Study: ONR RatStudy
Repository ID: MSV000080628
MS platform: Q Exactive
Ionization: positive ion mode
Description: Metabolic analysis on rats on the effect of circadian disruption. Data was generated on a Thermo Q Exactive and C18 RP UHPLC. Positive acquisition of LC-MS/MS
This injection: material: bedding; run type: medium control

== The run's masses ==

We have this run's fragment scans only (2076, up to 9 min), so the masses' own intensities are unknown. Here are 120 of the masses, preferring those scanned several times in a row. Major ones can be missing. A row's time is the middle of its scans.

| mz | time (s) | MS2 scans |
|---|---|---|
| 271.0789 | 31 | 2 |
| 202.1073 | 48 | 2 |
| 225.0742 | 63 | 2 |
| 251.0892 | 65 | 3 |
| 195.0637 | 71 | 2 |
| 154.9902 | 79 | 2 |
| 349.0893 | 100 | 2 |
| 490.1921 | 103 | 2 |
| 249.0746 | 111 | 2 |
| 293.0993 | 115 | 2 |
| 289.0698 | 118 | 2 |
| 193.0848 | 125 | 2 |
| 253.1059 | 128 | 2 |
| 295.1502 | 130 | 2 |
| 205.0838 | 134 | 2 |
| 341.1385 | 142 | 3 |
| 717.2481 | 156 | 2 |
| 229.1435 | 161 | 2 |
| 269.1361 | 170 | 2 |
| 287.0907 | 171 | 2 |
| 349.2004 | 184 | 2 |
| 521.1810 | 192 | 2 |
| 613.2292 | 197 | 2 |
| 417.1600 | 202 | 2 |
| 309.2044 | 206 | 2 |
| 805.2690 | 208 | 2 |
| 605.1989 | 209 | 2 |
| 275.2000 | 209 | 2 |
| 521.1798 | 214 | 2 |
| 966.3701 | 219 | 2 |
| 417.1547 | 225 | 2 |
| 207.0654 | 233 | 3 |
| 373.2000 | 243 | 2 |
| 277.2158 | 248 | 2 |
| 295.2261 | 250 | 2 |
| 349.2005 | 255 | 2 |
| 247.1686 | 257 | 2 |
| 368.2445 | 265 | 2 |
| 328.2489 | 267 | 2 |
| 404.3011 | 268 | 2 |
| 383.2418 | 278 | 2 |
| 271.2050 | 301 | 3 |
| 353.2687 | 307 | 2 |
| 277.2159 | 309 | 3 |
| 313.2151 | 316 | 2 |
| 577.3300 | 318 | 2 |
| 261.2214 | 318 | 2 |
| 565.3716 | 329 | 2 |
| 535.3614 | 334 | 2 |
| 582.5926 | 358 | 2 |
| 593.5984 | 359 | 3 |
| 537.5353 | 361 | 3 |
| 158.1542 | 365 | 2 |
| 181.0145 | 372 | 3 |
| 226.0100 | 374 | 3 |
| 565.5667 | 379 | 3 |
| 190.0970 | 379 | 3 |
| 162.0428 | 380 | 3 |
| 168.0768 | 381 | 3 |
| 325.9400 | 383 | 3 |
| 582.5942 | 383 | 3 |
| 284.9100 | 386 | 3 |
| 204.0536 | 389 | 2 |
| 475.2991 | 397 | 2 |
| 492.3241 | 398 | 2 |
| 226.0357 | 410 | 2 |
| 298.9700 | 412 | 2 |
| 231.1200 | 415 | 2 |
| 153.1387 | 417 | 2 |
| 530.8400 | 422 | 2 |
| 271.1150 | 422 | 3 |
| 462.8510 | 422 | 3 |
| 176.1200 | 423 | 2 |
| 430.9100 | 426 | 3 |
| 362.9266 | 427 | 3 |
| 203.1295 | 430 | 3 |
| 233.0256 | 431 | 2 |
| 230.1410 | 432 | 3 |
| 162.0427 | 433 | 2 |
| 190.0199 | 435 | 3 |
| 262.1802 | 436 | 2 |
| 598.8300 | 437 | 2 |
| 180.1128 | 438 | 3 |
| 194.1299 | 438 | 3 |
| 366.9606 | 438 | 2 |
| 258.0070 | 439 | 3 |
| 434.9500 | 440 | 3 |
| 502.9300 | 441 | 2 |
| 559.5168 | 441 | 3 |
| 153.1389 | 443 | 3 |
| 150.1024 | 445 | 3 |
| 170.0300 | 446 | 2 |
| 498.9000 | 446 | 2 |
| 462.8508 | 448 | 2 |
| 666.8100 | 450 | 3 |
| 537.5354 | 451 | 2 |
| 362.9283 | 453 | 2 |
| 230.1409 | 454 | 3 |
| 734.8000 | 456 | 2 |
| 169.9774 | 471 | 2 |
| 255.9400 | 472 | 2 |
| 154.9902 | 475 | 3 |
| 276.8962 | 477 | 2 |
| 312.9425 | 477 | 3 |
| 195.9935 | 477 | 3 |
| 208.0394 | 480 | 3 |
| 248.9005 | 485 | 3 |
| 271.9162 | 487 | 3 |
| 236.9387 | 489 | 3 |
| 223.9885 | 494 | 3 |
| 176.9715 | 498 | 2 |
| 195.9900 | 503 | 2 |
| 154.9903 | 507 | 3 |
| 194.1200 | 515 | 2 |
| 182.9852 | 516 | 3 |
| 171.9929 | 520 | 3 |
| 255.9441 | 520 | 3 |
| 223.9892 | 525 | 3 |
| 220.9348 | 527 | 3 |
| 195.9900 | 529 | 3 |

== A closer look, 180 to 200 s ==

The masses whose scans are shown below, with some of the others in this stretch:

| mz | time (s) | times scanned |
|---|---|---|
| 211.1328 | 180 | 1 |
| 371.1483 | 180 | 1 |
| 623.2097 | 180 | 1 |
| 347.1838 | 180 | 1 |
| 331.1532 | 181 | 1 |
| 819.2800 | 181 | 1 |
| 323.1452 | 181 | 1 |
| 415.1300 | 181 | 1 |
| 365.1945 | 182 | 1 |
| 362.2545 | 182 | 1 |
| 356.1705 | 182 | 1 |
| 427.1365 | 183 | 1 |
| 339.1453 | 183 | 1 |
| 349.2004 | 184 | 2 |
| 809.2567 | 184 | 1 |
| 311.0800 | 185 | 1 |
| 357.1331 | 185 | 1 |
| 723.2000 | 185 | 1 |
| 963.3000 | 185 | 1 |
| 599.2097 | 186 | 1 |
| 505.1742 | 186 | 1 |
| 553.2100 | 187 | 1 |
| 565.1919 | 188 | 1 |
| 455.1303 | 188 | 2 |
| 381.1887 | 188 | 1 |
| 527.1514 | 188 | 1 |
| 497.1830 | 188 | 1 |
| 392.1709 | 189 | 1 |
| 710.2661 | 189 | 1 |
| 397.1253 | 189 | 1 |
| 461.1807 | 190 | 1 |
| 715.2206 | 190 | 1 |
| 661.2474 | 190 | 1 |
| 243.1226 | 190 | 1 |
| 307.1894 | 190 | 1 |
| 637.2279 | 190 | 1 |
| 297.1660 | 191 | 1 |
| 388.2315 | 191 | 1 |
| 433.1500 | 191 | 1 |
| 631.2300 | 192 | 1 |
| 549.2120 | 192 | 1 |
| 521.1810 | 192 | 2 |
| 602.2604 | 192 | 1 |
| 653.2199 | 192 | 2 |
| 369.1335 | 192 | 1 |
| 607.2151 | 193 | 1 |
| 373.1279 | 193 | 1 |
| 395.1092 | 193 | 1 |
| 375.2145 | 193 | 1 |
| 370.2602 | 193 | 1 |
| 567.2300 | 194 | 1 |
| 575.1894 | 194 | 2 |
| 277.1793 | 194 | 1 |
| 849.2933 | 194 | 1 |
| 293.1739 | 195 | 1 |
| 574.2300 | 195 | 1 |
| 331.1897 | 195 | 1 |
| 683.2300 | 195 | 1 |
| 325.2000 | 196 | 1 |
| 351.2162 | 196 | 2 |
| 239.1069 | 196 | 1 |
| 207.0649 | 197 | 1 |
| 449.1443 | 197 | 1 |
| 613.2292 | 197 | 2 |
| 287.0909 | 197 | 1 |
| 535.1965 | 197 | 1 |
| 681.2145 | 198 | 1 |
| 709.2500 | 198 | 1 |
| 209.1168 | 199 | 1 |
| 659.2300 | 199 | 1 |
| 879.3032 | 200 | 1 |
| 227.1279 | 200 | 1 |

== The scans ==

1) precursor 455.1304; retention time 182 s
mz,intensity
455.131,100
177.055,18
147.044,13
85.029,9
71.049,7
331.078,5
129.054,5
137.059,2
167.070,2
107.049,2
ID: C22H24NaO9+; most likely C22H24O9 as [M+Na]+. No structure assigned. Confidence 0.87.
Assigned peaks:
  71.049: C4H7O+
  85.029: C4H5O2+
  107.049: C7H7O+
  129.054: C6H9O3+
  137.059: C8H9O2+
  147.044: C9H7O2+
  167.070: C9H11O3+
  177.055: C10H9O3+
  331.078: C15H16NaO7+
  455.131: precursor

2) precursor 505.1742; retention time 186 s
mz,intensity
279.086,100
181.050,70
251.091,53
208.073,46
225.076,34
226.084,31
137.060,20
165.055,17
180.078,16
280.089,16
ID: Best ion formula, uncertain: C25H29O11+. Confidence 0.82.
Assigned peaks:
  137.060: C8H9O2+
  165.055: C9H9O3+
  180.078: C10H12O3+•
  181.050: C9H9O4+
  208.073: C11H12O4+•
  225.076: C11H13O5+
  226.084: C11H14O5+•
  251.091: C13H15O5+
  279.086: C14H15O6+

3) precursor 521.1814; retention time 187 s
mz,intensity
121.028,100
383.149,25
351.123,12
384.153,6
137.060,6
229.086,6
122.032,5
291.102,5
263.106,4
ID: C29H29O9+; most likely C29H28O9 as [M+H]+. No structure assigned. Confidence 0.72.
Assigned peaks:
  121.028: C7H5O2+
  137.060: C8H9O2+
  229.086: C14H13O3+
  263.106: C18H15O2+
  291.102: C19H15O3+
  351.123: C21H19O5+
  383.149: C22H23O6+

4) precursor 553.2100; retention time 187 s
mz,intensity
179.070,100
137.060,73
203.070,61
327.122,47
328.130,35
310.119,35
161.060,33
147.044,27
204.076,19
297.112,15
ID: Best ion formula, uncertain: C30H33O10+. Confidence 0.77.
Assigned peaks:
  137.060: C8H9O2+
  147.044: C9H7O2+
  161.060: C10H9O2+
  179.070: C10H11O3+
  203.070: C12H11O3+
  297.112: C18H17O4+
  310.119: C19H18O4+•
  327.122: C19H19O5+
  328.130: C19H20O5+•

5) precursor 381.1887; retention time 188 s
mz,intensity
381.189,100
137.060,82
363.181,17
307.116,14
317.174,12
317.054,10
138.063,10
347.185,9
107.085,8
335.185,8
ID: Best ion formula, uncertain: C20H29O7+. The call may need more than this one scan. Confidence 0.55.
Assigned peaks:
  107.085: C8H11+
  137.060: C8H9O2+
  307.116: C16H19O6+ (loss of C4H10O)
  317.174: C19H25O4+ (loss of CH2O2 + H2O)
  335.185: C19H27O5+ (loss of CH2O2)
  363.181: C20H27O6+ (loss of H2O)
  381.189: precursor

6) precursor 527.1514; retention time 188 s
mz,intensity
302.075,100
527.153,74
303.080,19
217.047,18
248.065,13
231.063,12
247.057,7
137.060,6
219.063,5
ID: C25H28NaO11+; most likely C25H28O11 as [M+Na]+. No structure assigned. Confidence 0.71.
Assigned peaks:
  137.060: C8H9O2+
  217.047: C10H10NaO4+
  219.063: C10H12NaO4+
  231.063: C11H12NaO4+
  247.057: C11H12NaO5+
  248.065: C11H13NaO5+•
  302.075: C14H15NaO6+•
  527.153: precursor

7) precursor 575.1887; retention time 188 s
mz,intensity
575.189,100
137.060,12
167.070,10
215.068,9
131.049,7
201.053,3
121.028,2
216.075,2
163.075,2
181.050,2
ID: Best ion formula, uncertain: C30H32NaO10+. Another ion of the same compound would help confirm this. Confidence 0.76.
Assigned peaks:
  121.028: C7H5O2+
  131.049: C9H7O+
  137.060: C8H9O2+
  163.075: C10H11O2+
  167.070: C9H11O3+
  181.050: C9H9O4+
  201.053: C10H10NaO3+
  215.068: C11H12NaO3+
  575.189: precursor

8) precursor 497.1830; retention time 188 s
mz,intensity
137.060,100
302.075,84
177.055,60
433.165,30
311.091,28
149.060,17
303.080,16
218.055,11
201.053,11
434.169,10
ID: C27H29O9+; most likely C27H28O9 as [M+H]+. No structure assigned. Confidence 0.86.
Assigned peaks:
  137.060: C8H9O2+
  149.060: C9H9O2+
  177.055: C10H9O3+
  311.091: C18H15O5+
  433.165: C26H25O6+ (loss of CH2O2 + H2O)

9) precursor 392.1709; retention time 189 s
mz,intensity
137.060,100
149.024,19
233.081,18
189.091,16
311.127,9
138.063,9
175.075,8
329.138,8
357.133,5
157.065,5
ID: [M+NH4]+ of C20H22O7. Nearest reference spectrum Nortrachelogenin, COc1cc(CC2COC(=O)C2(O)Cc2ccc(O)c(OC)c2)ccc1O; the fit is partial, so an isomer is as likely. Class: Lignans, neolignans and related compounds / Furanoid lignans.
Assigned peaks:
  137.060: C8H9O2+
  157.065: C11H9O+
  175.075: C11H11O2+
  189.091: C12H13O2+
  233.081: C13H13O4+
  311.127: C19H19O4+
  329.138: C19H21O5+ (loss of CH5NO2)
  357.133: C20H21O6+ (loss of H2O + NH3)

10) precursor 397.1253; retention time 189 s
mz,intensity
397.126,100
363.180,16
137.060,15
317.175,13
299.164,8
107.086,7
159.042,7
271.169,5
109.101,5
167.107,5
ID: Comes out with scan 9, and the two masses fit one molecule, C20H22O7, as [M+NH4]+ there and [M+Na]+ here. The ion is then C20H22NaO7+.
Assigned peaks:
  107.086: C8H11+
  109.101: C8H13+
  137.060: C8H9O2+
  159.042: C8H8NaO2+
  167.107: C10H15O2+
  397.126: precursor

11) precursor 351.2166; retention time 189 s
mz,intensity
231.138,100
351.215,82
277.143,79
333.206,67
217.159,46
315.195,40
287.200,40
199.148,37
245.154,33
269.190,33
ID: Ion formula C20H31O5+; adduct and structure open. Confidence 1.00.
Assigned peaks:
  199.148: C15H19+
  217.159: C15H21O+
  231.138: C15H19O2+
  245.154: C16H21O2+
  269.190: C19H25O+
  277.143: C16H21O4+ (loss of C4H10O)
  287.200: C19H27O2+ (loss of CH2O2 + H2O)
  315.195: C20H27O3+ (loss of 2 H2O)
  333.206: C20H29O4+ (loss of H2O)
  351.215: precursor

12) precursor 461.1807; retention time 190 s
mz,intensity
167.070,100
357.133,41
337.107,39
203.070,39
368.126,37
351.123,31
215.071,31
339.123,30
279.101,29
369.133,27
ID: C24H29O9+; most likely C24H28O9 as [M+H]+. No structure assigned. Confidence 0.88.
Assigned peaks:
  167.070: C9H11O3+
  203.070: C12H11O3+
  215.071: C13H11O3+
  279.101: C18H15O3+
  339.123: C20H19O5+
  351.123: C21H19O5+
  357.133: C20H21O6+
  368.126: C21H20O6+•
  369.133: C21H21O6+ (loss of C3H8O3)

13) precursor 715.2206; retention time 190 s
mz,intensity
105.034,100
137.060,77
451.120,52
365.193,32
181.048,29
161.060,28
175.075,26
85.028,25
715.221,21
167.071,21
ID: Tentative formulas, best first: C33H40NaO16+ 0.11. Fragments with one fitting formula: 85.028 C4H5O2+.

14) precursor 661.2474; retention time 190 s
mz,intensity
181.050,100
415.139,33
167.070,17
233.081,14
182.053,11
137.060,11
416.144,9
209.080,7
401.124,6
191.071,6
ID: C33H41O14+; most likely C33H40O14 as [M+H]+. No structure assigned. Confidence 0.99.
Assigned peaks:
  137.060: C8H9O2+
  167.070: C9H11O3+
  181.050: C9H9O4+
  191.071: C11H11O3+
  209.080: C11H13O4+
  233.081: C13H13O4+
  401.124: C21H21O8+
  415.139: C22H23O8+

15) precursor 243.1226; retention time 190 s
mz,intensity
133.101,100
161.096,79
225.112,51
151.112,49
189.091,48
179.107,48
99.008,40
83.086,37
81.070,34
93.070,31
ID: Tentatively the lipid FA 12:3;O3 (C12H18O5, [M+H]+). Confidence 0.55.
Assigned peaks:
  81.070: C6H9+
  83.086: C6H11+
  93.070: C7H9+
  99.008: C4H3O3+
  133.101: C10H13+
  151.112: C10H15O+ (loss of C2H4O4)
  161.096: C11H13O+
  179.107: C11H15O2+ (loss of CH2O2 + H2O)
  189.091: C12H13O2+ (loss of 3 H2O)
  225.112: C12H17O4+ (loss of H2O)

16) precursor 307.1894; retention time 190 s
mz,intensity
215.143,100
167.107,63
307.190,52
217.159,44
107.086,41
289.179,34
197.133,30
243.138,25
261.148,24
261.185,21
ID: Ion formula C18H27O4+; adduct and structure open. Confidence 1.00.
Assigned peaks:
  107.086: C8H11+
  167.107: C10H15O2+
  197.133: C15H17+
  215.143: C15H19O+ (loss of C3H8O3)
  217.159: C15H21O+ (loss of C3H6O3)
  243.138: C16H19O2+
  261.148: C16H21O3+ (loss of C2H6O)
  261.185: C17H25O2+ (loss of CH2O2)
  289.179: C18H25O3+ (loss of H2O)
  307.190: precursor

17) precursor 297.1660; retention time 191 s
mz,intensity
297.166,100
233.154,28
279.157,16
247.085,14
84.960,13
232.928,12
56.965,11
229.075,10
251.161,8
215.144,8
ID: Best ion formula, uncertain: C14H26NaO5+. A better scan would help confirm this.

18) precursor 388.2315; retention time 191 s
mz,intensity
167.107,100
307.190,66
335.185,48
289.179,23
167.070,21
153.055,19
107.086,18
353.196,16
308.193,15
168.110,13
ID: C19H34NO7+; most likely C19H30O7 as [M+NH4]+. No structure assigned. Confidence 0.98.
Assigned peaks:
  107.086: C8H11+
  153.055: C8H9O3+
  167.070: C9H11O3+
  167.107: C10H15O2+
  289.179: C18H25O3+
  307.190: C18H27O4+
  335.185: C19H27O5+ (loss of 2 H2O + NH3)
  353.196: C19H29O6+ (loss of H2O + NH3)

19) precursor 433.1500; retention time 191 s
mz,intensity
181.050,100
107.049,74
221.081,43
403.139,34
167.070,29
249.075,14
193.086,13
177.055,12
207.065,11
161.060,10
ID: Appears at about the same time as scan 1, and together they fit one molecule, C22H24O9, as [M+Na]+ there and [M+H]+ here. That would make the ion C22H25O9+.
Assigned peaks:
  107.049: C7H7O+
  161.060: C10H9O2+
  167.070: C9H11O3+
  177.055: C10H9O3+
  181.050: C9H9O4+
  193.086: C11H13O3+
  207.065: C11H11O4+
  221.081: C12H13O4+
  249.075: C13H13O5+
  403.139: C21H23O8+ (loss of CH2O)
Structure candidates for C22H24O9 [M+H]+, most likely first:
  0.18 C=C(C(=O)c1cc(OC)c(O)c(OC)c1)C(CO)C(=O)c1cc(OC)c(O)c(OC)c1
  0.09 COc1cc(C2OC(=O)C3C(c4cc(OC)c(O)c(OC)c4)OCC23)cc(OC)c1O (in silico)
  0.73 something else

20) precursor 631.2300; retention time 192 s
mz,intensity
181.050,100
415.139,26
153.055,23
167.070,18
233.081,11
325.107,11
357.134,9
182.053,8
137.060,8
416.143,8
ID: Tentative formulas, best first: C34H35N2O10+ 0.08.

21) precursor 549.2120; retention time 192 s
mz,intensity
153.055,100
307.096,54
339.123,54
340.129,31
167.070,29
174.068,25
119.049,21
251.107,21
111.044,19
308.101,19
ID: Best ion formula, uncertain: C31H33O9+. Confidence 0.74.
Assigned peaks:
  111.044: C6H7O2+
  119.049: C8H7O+
  153.055: C8H9O3+
  167.070: C9H11O3+
  174.068: C11H10O2+•
  251.107: C17H15O2+
  307.096: C19H15O4+
  339.123: C20H19O5+
  340.129: C20H20O5+•

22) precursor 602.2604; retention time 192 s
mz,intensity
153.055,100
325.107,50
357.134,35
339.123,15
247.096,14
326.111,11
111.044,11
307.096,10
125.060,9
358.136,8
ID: C31H40NO11+; most likely C31H36O11 as [M+NH4]+. No structure assigned. Confidence 0.99.
Assigned peaks:
  111.044: C6H7O2+
  125.060: C7H9O2+
  153.055: C8H9O3+
  247.096: C14H15O4+
  307.096: C19H15O4+
  325.107: C19H17O5+
  339.123: C20H19O5+
  357.134: C20H21O6+
Structure candidates for C31H36O11 [M+NH4]+, most likely first:
  0.19 buddlenol B, COc1cc(C(O)C(CO)Oc2c(OC)cc(C3Oc4c(OC)cc(C=CCO)cc4C3CO)cc2OC)ccc1O
  0.04 COC1=CC2(C=C(OC)C1=O)C(CO)C(c1ccc(O)c(OC)c1)OC2C(CO)Oc1ccc(C=CCO)cc1OC
  0.04 Hedyotol C, COc1cc(C(O)C(CO)Oc2c(OC)cc(C3OCC4C(c5ccc(O)c(OC)c5)OCC34)cc2OC)ccc1O
  0.73 something else

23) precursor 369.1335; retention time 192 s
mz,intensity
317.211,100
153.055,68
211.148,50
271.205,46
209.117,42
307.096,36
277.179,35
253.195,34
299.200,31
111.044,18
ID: No annotation.

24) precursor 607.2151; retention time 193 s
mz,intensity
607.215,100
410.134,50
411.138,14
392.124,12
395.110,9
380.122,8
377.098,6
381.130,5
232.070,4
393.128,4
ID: Comes out with scan 22, and together they fit one molecule, C31H36O11, as [M+NH4]+ there and [M+Na]+ here. The ion is then C31H36NaO11+.
Assigned peaks:
  377.098: C20H18NaO6+
  380.122: C20H21NaO6+•
  381.130: C20H22NaO6+
  607.215: precursor
Structure candidates for C31H36O11 [M+Na]+, most likely first:
  0.47 buddlenol B, COc1cc(C(O)C(CO)Oc2c(OC)cc(C3Oc4c(OC)cc(C=CCO)cc4C3CO)cc2OC)ccc1O
  0.53 something else

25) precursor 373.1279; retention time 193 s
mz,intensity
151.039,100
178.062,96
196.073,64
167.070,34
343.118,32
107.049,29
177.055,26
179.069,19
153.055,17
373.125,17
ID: C20H21O7+; most likely C20H20O7 as [M+H]+. No structure assigned. Confidence 0.88.
Assigned peaks:
  107.049: C7H7O+
  151.039: C8H7O3+
  153.055: C8H9O3+
  167.070: C9H11O3+
  177.055: C10H9O3+
  178.062: C10H10O3+•
  196.073: C10H12O4+•
  343.118: C19H19O6+ (loss of CH2O)
  373.125: precursor
Structure candidates for C20H20O7 [M+H]+, most likely first:
  0.18 COc1cc(C(=O)C(CO)Oc2ccc(C=CC=O)cc2OC)ccc1O (in silico)
  0.82 something else

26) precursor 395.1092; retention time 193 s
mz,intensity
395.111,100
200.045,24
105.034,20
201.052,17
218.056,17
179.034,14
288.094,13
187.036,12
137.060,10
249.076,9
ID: Comes out with scan 25, and the two masses fit one molecule, C20H20O7, as [M+H]+ there and [M+Na]+ here. So this ion is probably C20H20NaO7+.
Assigned peaks:
  105.034: C7H5O+
  137.060: C8H9O2+
  179.034: C9H7O4+
  187.036: C9H8NaO3+
  200.045: C10H9NaO3+•
  201.052: C10H10NaO3+
  218.056: C10H11NaO4+•
  249.076: C13H13O5+
  395.111: precursor

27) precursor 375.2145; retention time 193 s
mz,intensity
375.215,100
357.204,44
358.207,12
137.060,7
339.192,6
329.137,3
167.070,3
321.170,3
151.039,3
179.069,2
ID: Best ion formula, uncertain: C20H32NaO5+. Confidence 0.78.
Assigned peaks:
  137.060: C8H9O2+
  151.039: C8H7O3+
  167.070: C9H11O3+
  179.069: C10H11O3+
  357.204: C20H30NaO4+ (loss of H2O)
  375.215: precursor
Structure candidates for C20H32O5 [M+Na]+, most likely first:
  0.06 Prostaglandin E2, CCCCCC(O)C=CC1C(O)CC(=O)C1CC=CCCCC(=O)O
  0.04 CC(C)C1CC2C3(C)CC4(O)OC(C5C(C)C(O)CC53O)C2(O)C14C
  0.90 something else

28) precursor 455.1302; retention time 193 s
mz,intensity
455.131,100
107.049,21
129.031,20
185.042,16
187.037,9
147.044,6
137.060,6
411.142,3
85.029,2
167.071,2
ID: C22H24NaO9+; most likely C22H24O9 as [M+Na]+. No structure assigned. Confidence 0.95.
Assigned peaks:
  85.029: C4H5O2+
  107.049: C7H7O+
  129.031: C7H6NaO+
  137.060: C8H9O2+
  147.044: C9H7O2+
  167.071: C9H11O3+
  185.042: C6H10NaO5+
  187.037: C9H8NaO3+
  411.142: C21H24NaO7+ (loss of CO2)
  455.131: precursor
Structure candidates for C22H24O9 [M+Na]+, most likely first:
  0.38 Populoside b, O=C(C=Cc1ccc(O)cc1)OCc1ccccc1OC1OC(CO)C(O)C(O)C1O
  0.62 something else

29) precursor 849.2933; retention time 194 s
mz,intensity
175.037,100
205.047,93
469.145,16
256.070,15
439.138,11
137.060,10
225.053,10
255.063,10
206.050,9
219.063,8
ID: C42H50NaO17+; most likely C42H50O17 as [M+Na]+. No structure assigned. Confidence 0.87.
Assigned peaks:
  137.060: C8H9O2+
  175.037: C8H8NaO3+
  205.047: C9H10NaO4+
  219.063: C10H12NaO4+
  225.053: C12H10NaO3+
  255.063: C13H12NaO4+
  256.070: C13H13NaO4+•
  469.145: C23H26NaO9+

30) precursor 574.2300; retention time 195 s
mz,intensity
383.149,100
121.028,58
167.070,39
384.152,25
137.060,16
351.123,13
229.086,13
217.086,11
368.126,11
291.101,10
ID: C29H36NO11+; most likely C29H32O11 as [M+NH4]+. No structure assigned. Confidence 0.99.
Assigned peaks:
  121.028: C7H5O2+
  137.060: C8H9O2+
  167.070: C9H11O3+
  217.086: C13H13O3+
  229.086: C14H13O3+
  291.101: C19H15O3+
  351.123: C21H19O5+
  368.126: C21H20O6+•
  383.149: C22H23O6+
Structure candidates for C29H32O11 [M+NH4]+, most likely first:
  0.25 SP(8-8)S, COc1cc(C(O)C2COC(c3cc(OC)c(O)c(OC)c3)C2COC(=O)c2ccc(O)cc2)cc(OC)c1O
  0.75 something else

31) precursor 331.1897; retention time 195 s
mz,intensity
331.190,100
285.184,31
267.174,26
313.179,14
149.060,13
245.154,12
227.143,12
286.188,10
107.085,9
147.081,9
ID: Ion formula C20H27O4+; adduct and structure open. Confidence 1.00.
Assigned peaks:
  107.085: C8H11+
  147.081: C10H11O+
  149.060: C9H9O2+
  227.143: C16H19O+
  245.154: C16H21O2+ (loss of C4H6O2)
  267.174: C19H23O+ (loss of CH2O2 + H2O)
  285.184: C19H25O2+ (loss of CH2O2)
  313.179: C20H25O3+ (loss of H2O)
  331.190: precursor

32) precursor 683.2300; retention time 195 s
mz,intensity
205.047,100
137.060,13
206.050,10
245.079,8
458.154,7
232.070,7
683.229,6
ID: C33H40NaO14+; most likely C33H40O14 as [M+Na]+. No structure assigned. A better scan would help confirm this. Confidence 0.71.
Assigned peaks:
  137.060: C8H9O2+
  205.047: C9H10NaO4+
  245.079: C12H14NaO4+
  683.229: precursor

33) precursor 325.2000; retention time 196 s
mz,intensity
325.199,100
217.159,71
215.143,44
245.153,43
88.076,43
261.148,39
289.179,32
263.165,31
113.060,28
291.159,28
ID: C18H29O5+; most likely C18H28O5 as [M+H]+. No structure assigned. Confidence 0.72.
Assigned peaks:
  113.060: C6H9O2+
  215.143: C15H19O+
  217.159: C15H21O+
  245.153: C16H21O2+
  261.148: C16H21O3+
  263.165: C16H23O3+ (loss of C2H6O2)
  289.179: C18H25O3+ (loss of 2 H2O)
  291.159: C17H23O4+
  325.199: precursor

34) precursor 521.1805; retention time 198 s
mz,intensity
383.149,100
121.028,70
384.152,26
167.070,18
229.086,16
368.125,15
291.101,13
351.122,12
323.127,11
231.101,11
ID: C29H29O9+; most likely C29H28O9 as [M+H]+. No structure assigned. Confidence 0.71.
Assigned peaks:
  121.028: C7H5O2+
  167.070: C9H11O3+
  229.086: C14H13O3+
  231.101: C14H15O3+
  291.101: C19H15O3+
  323.127: C20H19O4+
  351.122: C21H19O5+
  368.125: C21H20O6+•
  383.149: C22H23O6+

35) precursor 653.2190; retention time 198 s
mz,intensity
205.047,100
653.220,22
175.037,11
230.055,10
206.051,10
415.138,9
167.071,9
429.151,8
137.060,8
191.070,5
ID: C32H38NaO13+; most likely C32H38O13 as [M+Na]+. No structure assigned. Confidence 0.97.
Assigned peaks:
  137.060: C8H9O2+
  167.071: C9H11O3+
  175.037: C8H8NaO3+
  191.070: C11H11O3+
  205.047: C9H10NaO4+
  230.055: C11H11NaO4+•
  429.151: C21H26NaO8+
  653.220: precursor

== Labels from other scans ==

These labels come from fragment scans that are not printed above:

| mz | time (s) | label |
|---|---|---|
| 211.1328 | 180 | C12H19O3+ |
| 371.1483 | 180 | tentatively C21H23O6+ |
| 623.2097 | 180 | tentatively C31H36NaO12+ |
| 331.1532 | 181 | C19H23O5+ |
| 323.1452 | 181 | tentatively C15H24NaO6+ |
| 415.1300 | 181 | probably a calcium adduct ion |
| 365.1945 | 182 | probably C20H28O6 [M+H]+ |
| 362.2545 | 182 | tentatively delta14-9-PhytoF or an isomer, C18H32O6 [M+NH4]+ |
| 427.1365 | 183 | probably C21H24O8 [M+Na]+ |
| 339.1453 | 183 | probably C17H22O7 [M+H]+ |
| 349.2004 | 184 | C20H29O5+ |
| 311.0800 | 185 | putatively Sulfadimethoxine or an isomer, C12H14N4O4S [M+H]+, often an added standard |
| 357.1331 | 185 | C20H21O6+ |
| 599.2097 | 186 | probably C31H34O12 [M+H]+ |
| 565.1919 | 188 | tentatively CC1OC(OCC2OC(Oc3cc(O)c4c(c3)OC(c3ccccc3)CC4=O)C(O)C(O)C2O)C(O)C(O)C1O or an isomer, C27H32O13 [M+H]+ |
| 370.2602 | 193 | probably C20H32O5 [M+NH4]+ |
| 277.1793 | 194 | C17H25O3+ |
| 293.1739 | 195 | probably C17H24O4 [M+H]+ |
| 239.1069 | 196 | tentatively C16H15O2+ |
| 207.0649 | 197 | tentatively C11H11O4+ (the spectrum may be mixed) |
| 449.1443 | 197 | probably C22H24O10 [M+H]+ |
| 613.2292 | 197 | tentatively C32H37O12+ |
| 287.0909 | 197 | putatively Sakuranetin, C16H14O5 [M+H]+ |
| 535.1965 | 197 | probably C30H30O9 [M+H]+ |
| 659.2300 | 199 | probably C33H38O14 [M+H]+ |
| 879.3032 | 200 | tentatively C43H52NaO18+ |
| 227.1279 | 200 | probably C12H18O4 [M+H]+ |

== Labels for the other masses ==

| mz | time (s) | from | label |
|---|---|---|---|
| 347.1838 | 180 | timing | probably [M+H-H2O]+ of the molecule that gives 365.1945 (C20H28O6) |
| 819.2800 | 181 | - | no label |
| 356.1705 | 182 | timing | probably [M+NH4]+ of the molecule that gives 339.1453 (C17H22O7) |
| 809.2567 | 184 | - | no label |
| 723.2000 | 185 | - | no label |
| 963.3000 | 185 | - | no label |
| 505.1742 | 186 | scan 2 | tentatively C25H29O11+ |
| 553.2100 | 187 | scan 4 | tentatively C30H33O10+ |
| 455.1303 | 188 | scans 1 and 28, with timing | probably [M+Na]+ of the molecule that gives 433.1500 (C22H24O9) |
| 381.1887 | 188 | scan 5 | tentatively C20H29O7+ |
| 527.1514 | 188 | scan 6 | probably C25H28O11 [M+Na]+ |
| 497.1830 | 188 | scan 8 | probably C27H28O9 [M+H]+ |
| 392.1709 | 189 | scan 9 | tentatively Nortrachelogenin or an isomer, C20H22O7 [M+NH4]+ |
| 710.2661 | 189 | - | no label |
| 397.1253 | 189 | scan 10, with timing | probably [M+Na]+ of the molecule that gives 392.1709 (tentatively Nortrachelogenin or an isomer) |
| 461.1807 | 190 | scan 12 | probably C24H28O9 [M+H]+ |
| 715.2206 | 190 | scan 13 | no label |
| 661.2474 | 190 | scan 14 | probably C33H40O14 [M+H]+ |
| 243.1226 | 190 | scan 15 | tentatively FA 12:3;O3, C12H18O5 [M+H]+ |
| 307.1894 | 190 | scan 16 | C18H27O4+ |
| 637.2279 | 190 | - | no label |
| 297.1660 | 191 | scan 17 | tentatively C14H26NaO5+ |
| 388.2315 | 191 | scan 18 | probably C19H30O7 [M+NH4]+ |
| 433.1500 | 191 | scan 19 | probably C22H24O9 [M+H]+ |
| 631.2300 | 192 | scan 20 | no label |
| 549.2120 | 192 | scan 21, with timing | probably [M+H-2H2O]+ of the molecule that gives 602.2604 (C31H36O11) |
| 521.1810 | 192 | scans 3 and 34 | probably C29H28O9 [M+H]+ |
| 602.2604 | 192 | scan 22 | probably C31H36O11 [M+NH4]+ |
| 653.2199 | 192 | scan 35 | probably C32H38O13 [M+Na]+ |
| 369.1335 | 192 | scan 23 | no label |
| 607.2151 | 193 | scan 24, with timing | probably [M+Na]+ of the molecule that gives 602.2604 (C31H36O11) |
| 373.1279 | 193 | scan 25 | probably C20H20O7 [M+H]+ |
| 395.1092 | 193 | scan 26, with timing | probably [M+Na]+ of the molecule that gives 373.1279 (C20H20O7) |
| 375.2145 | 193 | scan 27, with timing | probably [M+Na]+ of the molecule that gives 370.2602 (C20H32O5) |
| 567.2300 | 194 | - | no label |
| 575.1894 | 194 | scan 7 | tentatively C30H32NaO10+ |
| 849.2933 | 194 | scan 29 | probably C42H50O17 [M+Na]+ |
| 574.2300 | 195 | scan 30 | probably C29H32O11 [M+NH4]+ |
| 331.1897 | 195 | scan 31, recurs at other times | C20H27O4+ (perhaps background, or a peak's tail) |
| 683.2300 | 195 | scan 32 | probably C33H40O14 [M+Na]+ |
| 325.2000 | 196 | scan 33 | probably C18H28O5 [M+H]+ |
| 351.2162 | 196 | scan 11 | C20H31O5+ |
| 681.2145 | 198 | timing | probably [M+Na]+ of the molecule that gives 659.2300 (C33H38O14) |
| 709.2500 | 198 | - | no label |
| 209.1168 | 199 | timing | probably [M+H-H2O]+ of the molecule that gives 227.1279 (C12H18O4) |

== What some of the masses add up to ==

- At 182 s, 2 masses probably come from one molecule, C20H28O6: 365.1945 [M+H]+ and 347.1838 [M+H-H2O]+.
- At 183 s, 2 masses probably come from one molecule, C17H22O7: 339.1453 [M+H]+ and 356.1705 [M+NH4]+.
- At 189 s, 2 masses probably come from one molecule, tentatively Nortrachelogenin or an isomer (C20H22O7): 392.1709 [M+NH4]+ and 397.1253 [M+Na]+.
- At 191 s, 2 masses probably come from one molecule, C22H24O9: 433.1500 [M+H]+ and 455.1303 [M+Na]+.
- At 192 s, 3 masses probably come from one molecule, C31H36O11: 602.2604 [M+NH4]+, 607.2151 [M+Na]+ and 549.2120 [M+H-2H2O]+.
- At 193 s, 2 masses probably come from one molecule, C20H20O7: 373.1279 [M+H]+ and 395.1092 [M+Na]+.
- At 193 s, 2 masses probably come from one molecule, C20H32O5: 370.2602 [M+NH4]+ and 375.2145 [M+Na]+.
- At 199 s, 2 masses probably come from one molecule, C33H38O14: 659.2300 [M+H]+ and 681.2145 [M+Na]+.
- At 200 s, 2 masses probably come from one molecule, C12H18O4: 227.1279 [M+H]+ and 209.1168 [M+H-H2O]+.